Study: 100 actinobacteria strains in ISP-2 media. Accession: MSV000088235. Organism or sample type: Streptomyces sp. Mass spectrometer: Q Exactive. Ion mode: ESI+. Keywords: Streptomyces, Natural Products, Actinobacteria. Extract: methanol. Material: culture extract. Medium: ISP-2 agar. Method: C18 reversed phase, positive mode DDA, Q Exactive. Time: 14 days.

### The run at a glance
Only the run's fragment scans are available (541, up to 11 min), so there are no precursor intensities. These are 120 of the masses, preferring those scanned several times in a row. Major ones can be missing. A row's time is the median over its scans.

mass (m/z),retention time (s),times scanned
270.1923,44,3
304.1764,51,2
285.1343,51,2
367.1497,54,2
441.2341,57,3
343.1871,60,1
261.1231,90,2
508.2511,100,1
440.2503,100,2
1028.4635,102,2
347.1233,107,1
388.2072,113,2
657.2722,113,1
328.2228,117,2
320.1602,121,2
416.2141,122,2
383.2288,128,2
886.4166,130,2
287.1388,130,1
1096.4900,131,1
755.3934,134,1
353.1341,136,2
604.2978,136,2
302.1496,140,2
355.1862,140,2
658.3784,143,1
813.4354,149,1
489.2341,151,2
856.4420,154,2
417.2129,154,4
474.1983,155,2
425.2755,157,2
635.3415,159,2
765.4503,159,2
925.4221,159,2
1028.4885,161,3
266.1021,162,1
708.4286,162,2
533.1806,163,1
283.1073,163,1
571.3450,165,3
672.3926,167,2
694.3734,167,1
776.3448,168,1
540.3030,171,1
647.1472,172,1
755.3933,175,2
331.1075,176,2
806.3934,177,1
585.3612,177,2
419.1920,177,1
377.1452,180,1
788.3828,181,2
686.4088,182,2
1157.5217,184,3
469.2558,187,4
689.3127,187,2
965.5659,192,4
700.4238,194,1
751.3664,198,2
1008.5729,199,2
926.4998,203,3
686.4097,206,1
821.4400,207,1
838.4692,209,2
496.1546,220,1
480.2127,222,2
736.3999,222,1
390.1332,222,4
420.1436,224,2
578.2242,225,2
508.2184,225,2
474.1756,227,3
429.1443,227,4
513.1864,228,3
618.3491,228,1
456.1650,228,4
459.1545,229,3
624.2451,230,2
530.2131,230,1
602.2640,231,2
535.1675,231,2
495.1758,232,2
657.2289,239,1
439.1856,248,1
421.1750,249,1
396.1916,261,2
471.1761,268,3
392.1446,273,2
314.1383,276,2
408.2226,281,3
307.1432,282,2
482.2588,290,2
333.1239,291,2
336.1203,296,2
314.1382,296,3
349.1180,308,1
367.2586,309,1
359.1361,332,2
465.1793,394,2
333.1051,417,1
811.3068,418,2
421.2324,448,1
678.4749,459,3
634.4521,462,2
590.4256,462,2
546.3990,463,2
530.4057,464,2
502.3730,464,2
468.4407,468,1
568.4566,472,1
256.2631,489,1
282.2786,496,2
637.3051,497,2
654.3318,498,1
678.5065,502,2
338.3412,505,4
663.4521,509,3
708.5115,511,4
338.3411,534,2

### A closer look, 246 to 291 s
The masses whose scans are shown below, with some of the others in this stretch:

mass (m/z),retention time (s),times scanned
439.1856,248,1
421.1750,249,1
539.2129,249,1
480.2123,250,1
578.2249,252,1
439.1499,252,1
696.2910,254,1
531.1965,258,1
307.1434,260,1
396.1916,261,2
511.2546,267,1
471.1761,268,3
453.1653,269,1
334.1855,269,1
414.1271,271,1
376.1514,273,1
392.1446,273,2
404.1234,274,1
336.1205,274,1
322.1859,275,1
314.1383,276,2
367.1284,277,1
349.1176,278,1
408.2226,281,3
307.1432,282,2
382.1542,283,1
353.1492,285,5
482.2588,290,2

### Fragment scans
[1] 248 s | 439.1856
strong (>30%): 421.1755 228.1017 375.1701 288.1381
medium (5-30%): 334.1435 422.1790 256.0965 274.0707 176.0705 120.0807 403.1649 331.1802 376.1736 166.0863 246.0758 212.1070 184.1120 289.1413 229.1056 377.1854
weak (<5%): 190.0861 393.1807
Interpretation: Best ion formula, uncertain: C24H27N2O6+.

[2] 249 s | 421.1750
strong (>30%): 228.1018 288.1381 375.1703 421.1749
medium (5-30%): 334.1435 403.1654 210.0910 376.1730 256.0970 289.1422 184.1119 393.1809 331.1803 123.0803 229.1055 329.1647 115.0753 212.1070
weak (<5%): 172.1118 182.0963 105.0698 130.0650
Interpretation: Losses from the precursor: H2O to 403.1654, CH2O2 to 375.1703. Assigned ions: 375.1703 C23H23N2O3+, 334.1435 C21H20NO3+, 288.1381 C20H18NO+, 228.1018 C14H14NO2+. Ion C24H25N2O5+, likely [M+H]+ of C24H24N2O5; structure open.

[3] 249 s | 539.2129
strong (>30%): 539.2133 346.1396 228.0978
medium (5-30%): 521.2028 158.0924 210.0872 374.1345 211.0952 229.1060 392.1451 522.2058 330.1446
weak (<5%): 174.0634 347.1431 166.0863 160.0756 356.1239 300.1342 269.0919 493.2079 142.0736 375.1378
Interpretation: Assigned ions: 521.2028 C27H29N4O7+, 374.1345 C18H20N3O6+, 346.1396 C17H20N3O5+, 228.0978 C9H14N3O4+, 210.0872 C9H12N3O3+, 158.0924 C6H12N3O2+. Ion C27H31N4O8+, likely [M+H]+ of C27H30N4O8; structure open.

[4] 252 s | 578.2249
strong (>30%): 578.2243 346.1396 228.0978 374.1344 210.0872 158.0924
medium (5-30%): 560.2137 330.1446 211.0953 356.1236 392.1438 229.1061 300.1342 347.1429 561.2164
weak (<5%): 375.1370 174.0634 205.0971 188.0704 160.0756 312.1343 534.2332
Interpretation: Peaks explained: 346.1396 C17H20N3O5+, 228.0978 C9H14N3O4+. Ion C29H32N5O8+, likely [M+H]+ of C29H31N5O8; structure open.

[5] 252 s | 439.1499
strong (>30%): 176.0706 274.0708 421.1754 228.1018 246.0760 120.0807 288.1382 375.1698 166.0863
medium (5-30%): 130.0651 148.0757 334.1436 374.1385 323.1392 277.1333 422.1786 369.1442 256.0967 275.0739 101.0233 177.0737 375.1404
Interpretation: Assigned product ions: 274.0708 C14H12NO5+, 246.0760 C13H12NO4+, 228.1018 C14H14NO2+, 176.0706 C10H10NO2+. Ion C23H23N2O7+, likely [M+H]+ of C23H22N2O7; structure open.

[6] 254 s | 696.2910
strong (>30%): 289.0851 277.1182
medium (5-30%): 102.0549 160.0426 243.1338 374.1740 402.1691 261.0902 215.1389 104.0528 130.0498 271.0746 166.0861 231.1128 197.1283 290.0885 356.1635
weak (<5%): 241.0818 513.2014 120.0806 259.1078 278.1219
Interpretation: By mass alone: 130.0498 C5H8NO3+, 102.0549 C4H8NO2+. No confident formula. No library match.

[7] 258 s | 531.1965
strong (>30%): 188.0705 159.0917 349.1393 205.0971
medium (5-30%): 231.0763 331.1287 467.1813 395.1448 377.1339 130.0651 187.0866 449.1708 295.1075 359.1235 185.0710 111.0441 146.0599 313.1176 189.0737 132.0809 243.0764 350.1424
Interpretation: Losses from the precursor: CH2O2 + H2O to 467.1813. Peaks explained: 349.1393 C17H21N2O6+, 331.1287 C17H19N2O5+, 231.0763 C12H11N2O3+, 205.0971 C11H13N2O2+, 188.0705 C11H10NO2+, 159.0917 C10H11N2+. Best ion formula, uncertain: C26H31N2O10+.

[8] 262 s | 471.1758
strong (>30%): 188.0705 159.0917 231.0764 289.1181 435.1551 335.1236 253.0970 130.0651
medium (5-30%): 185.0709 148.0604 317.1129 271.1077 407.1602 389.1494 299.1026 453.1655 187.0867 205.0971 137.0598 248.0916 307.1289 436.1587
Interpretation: Assigned product ions: 231.0764 C12H11N2O3+, 188.0705 C11H10NO2+, 159.0917 C10H11N2+. Ion C24H27N2O8+, likely [M+H]+ of C24H26N2O8; structure open.

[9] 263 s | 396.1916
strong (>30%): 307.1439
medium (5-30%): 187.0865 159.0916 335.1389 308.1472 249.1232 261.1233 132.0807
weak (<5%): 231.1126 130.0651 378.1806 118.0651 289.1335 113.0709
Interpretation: Fragment formulas: 335.1389 C20H19N2O3+, 307.1439 C19H19N2O2+, 187.0865 C11H11N2O+, 159.0916 C10H11N2+. Ion C22H26N3O4+, likely [M+H]+ of C22H25N3O4; structure open.

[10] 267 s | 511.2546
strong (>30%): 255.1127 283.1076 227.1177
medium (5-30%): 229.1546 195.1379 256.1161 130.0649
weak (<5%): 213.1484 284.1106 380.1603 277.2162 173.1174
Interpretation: Fragments: 283.1076 C16H15N2O3+, 255.1127 C15H15N2O2+, 229.1546 C11H21N2O3+, 227.1177 C14H15N2O+, 195.1379 C12H19O2+, 130.0649 C9H8N+. Ion C27H35N4O6+, likely [M+H]+ of C27H34N4O6; structure open.

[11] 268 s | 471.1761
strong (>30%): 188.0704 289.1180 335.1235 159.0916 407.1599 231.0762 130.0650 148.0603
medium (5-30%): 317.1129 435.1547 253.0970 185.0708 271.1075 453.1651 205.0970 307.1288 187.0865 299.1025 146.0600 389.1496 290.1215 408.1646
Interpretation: Assigned product ions: 289.1180 C15H17N2O4+, 188.0704 C11H10NO2+. Ion C24H27N2O8+, likely [M+H]+ of C24H26N2O8; structure open.

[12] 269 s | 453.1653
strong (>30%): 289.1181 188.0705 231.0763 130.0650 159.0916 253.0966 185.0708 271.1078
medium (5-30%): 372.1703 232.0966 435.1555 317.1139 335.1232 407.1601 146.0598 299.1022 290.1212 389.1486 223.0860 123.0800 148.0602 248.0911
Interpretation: Appears at about the same time as scan 8, and together they fit one molecule, C24H26N2O8, as [M+H]+ there and [M+H-H2O]+ here. The ion is then C24H25N2O7+.

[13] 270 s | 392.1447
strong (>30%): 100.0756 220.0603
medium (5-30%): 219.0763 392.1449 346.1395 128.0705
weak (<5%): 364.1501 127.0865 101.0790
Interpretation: Fragments: 220.0603 C11H10NO4+, 219.0763 C11H11N2O3+, 100.0756 C5H10NO+. Ion C18H22N3O7+, likely [M+H]+ of C18H21N3O7; structure open.
Structure candidates for C18H21N3O7 [M+H]+, most likely first:
13% Cc1oc(-c2ccccc2O)nc1C(=O)NC(CCCCN(O)C=O)C(=O)O (in silico)
87% other

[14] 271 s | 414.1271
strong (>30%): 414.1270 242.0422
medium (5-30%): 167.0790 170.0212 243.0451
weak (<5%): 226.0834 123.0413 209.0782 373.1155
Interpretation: Appears at about the same time as scan 13, and the two masses fit one molecule, C18H21N3O7, as [M+H]+ there and [M+Na]+ here. So this ion is probably C18H21N3NaO7+.

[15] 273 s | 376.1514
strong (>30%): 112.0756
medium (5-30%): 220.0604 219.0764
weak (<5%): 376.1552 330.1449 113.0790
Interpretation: Ion C18H22N3O6+, likely [M+H]+ of C18H21N3O6; structure open.

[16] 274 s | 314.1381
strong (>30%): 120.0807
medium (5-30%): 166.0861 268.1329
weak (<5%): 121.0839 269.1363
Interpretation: Assigned product ions: 268.1329 C17H18NO2+, 166.0861 C9H12NO2+, 120.0807 C8H10N+. Ion C18H20NO4+, likely [M+H]+ of C18H19NO4; structure open.
Structure candidates for C18H19NO4 [M+H]+, most likely first:
14% O=C(NC(Cc1ccccc1)C(=O)O)C(O)Cc1ccccc1 (in silico)
5% O=C(O)C(Cc1ccccc1)NC1OC(=O)C2C3C=CC(C3)C12
81% other

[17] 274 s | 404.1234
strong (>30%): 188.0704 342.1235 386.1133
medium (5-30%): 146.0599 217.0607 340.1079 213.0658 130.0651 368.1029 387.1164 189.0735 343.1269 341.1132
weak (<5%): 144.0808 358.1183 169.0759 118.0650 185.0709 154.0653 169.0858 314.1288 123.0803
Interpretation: Fragment formulas: 386.1133 C22H16N3O4+, 342.1235 C21H16N3O2+, 340.1079 C21H14N3O2+, 217.0607 C11H9N2O3+, 188.0704 C11H10NO2+, 146.0599 C9H8NO+. Ion C22H18N3O5+, likely [M+H]+ of C22H17N3O5; structure open.

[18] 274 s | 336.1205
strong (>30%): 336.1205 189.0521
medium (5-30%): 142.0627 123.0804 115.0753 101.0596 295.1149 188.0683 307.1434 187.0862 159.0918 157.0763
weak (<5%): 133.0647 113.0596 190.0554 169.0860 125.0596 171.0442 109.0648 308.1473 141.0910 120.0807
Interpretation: Appears at about the same time as scan 16, and together they fit one molecule, C18H19NO4, as [M+H]+ there and [M+Na]+ here. Peaks explained: 189.0521 C9H10NaO3+, 188.0683 C9H11NNaO2+, 142.0627 C8H9NNa+, 123.0804 C8H11O+, 115.0753 C6H11O2+, 101.0596 C5H9O2+. Tentatively 2-[[2-(4-methylphenoxy)acetyl]amino]-3-phenylpropanoic acid, Cc1ccc(OCC(=O)NC(Cc2ccccc2)C(=O)O)cc1 or a related isomer (C18H19NO4, [M+Na]+).

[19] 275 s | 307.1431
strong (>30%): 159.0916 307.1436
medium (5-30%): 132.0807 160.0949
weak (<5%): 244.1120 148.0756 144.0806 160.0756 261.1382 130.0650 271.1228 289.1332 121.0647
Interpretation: Assigned product ions: 244.1120 C18H14N+, 159.0916 C10H11N2+, 132.0807 C9H10N+. Best ion formula, uncertain: C19H19N2O2+.

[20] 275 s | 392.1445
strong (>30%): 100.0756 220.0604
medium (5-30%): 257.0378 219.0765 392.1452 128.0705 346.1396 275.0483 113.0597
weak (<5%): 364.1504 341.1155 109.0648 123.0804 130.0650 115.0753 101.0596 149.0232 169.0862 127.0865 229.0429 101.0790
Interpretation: Fragment formulas: 220.0604 C11H10NO4+, 219.0765 C11H11N2O3+, 128.0705 C6H10NO2+, 100.0756 C5H10NO+. Ion C18H22N3O7+, likely [M+H]+ of C18H21N3O7; structure open.
Structure candidates for C18H21N3O7 [M+H]+, most likely first:
13% Cc1oc(-c2ccccc2O)nc1C(=O)NC(CCCCN(O)C=O)C(=O)O (in silico)
87% other

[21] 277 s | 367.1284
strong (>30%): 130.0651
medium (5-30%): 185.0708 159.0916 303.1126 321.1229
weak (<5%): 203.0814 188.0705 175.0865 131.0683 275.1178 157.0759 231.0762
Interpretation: Assigned ions: 185.0708 C11H9N2O+, 130.0651 C9H8N+. Ion C20H19N2O5+, likely [M+H]+ of C20H18N2O5; structure open.

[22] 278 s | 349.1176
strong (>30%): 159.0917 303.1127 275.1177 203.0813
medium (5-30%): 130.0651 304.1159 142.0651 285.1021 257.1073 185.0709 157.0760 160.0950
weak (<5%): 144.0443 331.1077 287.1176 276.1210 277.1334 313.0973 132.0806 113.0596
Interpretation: Appears at about the same time as scan 21, and together they fit one molecule, C20H18N2O5, as [M+H]+ there and [M+H-H2O]+ here. The ion is then C20H17N2O4+.

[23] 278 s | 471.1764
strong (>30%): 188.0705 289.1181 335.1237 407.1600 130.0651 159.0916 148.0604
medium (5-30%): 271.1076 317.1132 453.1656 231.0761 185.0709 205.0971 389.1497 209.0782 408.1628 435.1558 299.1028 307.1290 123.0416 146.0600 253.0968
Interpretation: Peaks explained: 335.1237 C16H19N2O6+, 289.1181 C15H17N2O4+, 188.0705 C11H10NO2+. Ion C24H27N2O8+, likely [M+H]+ of C24H26N2O8; structure open.

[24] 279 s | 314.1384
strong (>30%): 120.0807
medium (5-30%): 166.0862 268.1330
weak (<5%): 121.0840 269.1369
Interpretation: Elutes with scan 18, and the two masses fit one molecule, C18H19NO4, as [M+Na]+ there and [M+H]+ here. That would make the ion C18H20NO4+.
Structure candidates for C18H19NO4 [M+H]+, most likely first:
14% O=C(NC(Cc1ccccc1)C(=O)O)C(O)Cc1ccccc1 (in silico)
5% O=C(O)C(Cc1ccccc1)NC1OC(=O)C2C3C=CC(C3)C12
81% other

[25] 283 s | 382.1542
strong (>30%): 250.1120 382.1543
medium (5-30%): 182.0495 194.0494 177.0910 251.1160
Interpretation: Losses from the precursor: C5H8O4 to 250.1120. Peaks explained: 194.0494 C7H8N5S+, 182.0495 C6H8N5S+. [M+H]+ of C16H23N5O4S, probably CSc1nc(NCC=C(C)C)c2ncn(C3OC(CO)C(O)C3O)c2n1.
Structure candidates for C16H23N5O4S [M+H]+, most likely first:
73% CSc1nc(NCC=C(C)C)c2ncn(C3OC(CO)C(O)C3O)c2n1
27% other

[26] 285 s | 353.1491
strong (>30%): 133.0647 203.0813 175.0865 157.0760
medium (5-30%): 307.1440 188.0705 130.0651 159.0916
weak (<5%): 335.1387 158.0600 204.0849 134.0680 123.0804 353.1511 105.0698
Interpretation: Fragment formulas: 203.0813 C11H11N2O2+, 175.0865 C10H11N2O+, 157.0760 C10H9N2+, 133.0647 C9H9O+. Ion C20H21N2O4+, likely [M+H]+ of C20H20N2O4; structure open.

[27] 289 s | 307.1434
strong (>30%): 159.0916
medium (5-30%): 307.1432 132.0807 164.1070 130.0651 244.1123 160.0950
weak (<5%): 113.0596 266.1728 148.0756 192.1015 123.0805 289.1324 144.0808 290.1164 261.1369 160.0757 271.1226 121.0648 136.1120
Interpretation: Assigned product ions: 164.1070 C10H14NO+, 159.0916 C10H11N2+, 132.0807 C9H10N+. Best ion formula, uncertain: C19H19N2O2+.

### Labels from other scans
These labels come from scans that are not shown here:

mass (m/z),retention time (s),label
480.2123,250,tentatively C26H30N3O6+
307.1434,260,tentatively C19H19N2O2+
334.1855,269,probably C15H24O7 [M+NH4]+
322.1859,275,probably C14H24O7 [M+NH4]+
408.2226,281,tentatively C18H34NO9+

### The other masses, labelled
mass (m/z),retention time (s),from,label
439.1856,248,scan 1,tentatively C24H27N2O6+
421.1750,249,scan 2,probably C24H24N2O5 [M+H]+
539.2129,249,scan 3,probably C27H30N4O8 [M+H]+
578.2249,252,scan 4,probably C29H31N5O8 [M+H]+
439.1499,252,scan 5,probably C23H22N2O7 [M+H]+
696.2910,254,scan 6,unknown
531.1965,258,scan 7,tentatively C26H31N2O10+
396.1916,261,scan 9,probably C22H25N3O4 [M+H]+
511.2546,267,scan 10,probably C27H34N4O6 [M+H]+
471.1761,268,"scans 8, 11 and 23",probably C24H26N2O8 [M+H]+
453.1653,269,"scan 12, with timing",probably [M+H-H2O]+ of the molecule that gives 471.1761 (C24H26N2O8)
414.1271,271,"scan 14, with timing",probably [M+Na]+ of the molecule that gives 392.1446 (C18H21N3O7)
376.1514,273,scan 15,probably C18H21N3O6 [M+H]+
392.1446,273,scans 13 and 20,probably C18H21N3O7 [M+H]+
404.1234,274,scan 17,probably C22H17N3O5 [M+H]+
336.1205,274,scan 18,"tentatively 2-[[2-(4-methylphenoxy)acetyl]amino]-3-phenylpropanoic acid or an isomer, C18H19NO4 [M+Na]+"
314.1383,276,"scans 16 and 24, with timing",probably [M+H]+ of the molecule that gives 336.1205 (C18H19NO4)
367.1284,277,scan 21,probably C20H18N2O5 [M+H]+
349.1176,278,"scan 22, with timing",probably [M+H-H2O]+ of the molecule that gives 367.1284 (C20H18N2O5)
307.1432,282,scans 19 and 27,tentatively C19H19N2O2+
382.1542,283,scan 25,"likely CSc1nc(NCC=C(C)C)c2ncn(C3OC(CO)C(O)C3O)c2n1, C16H23N5O4S [M+H]+"
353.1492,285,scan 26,probably C20H20N2O4 [M+H]+
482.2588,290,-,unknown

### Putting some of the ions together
- At 268 s, 2 masses probably come from one molecule, C24H26N2O8: 471.1761 [M+H]+ and 453.1653 [M+H-H2O]+.
- At 273 s, 2 masses probably come from one molecule, C18H21N3O7: 392.1446 [M+H]+ and 414.1271 [M+Na]+.
- At 274 s, 2 masses probably come from one molecule, tentatively 2-[[2-(4-methylphenoxy)acetyl]amino]-3-phenylpropanoic acid or an isomer (C18H19NO4): 336.1205 [M+Na]+ and 314.1383 [M+H]+.
- At 277 s, 2 masses probably come from one molecule, C20H18N2O5: 367.1284 [M+H]+ and 349.1176 [M+H-H2O]+.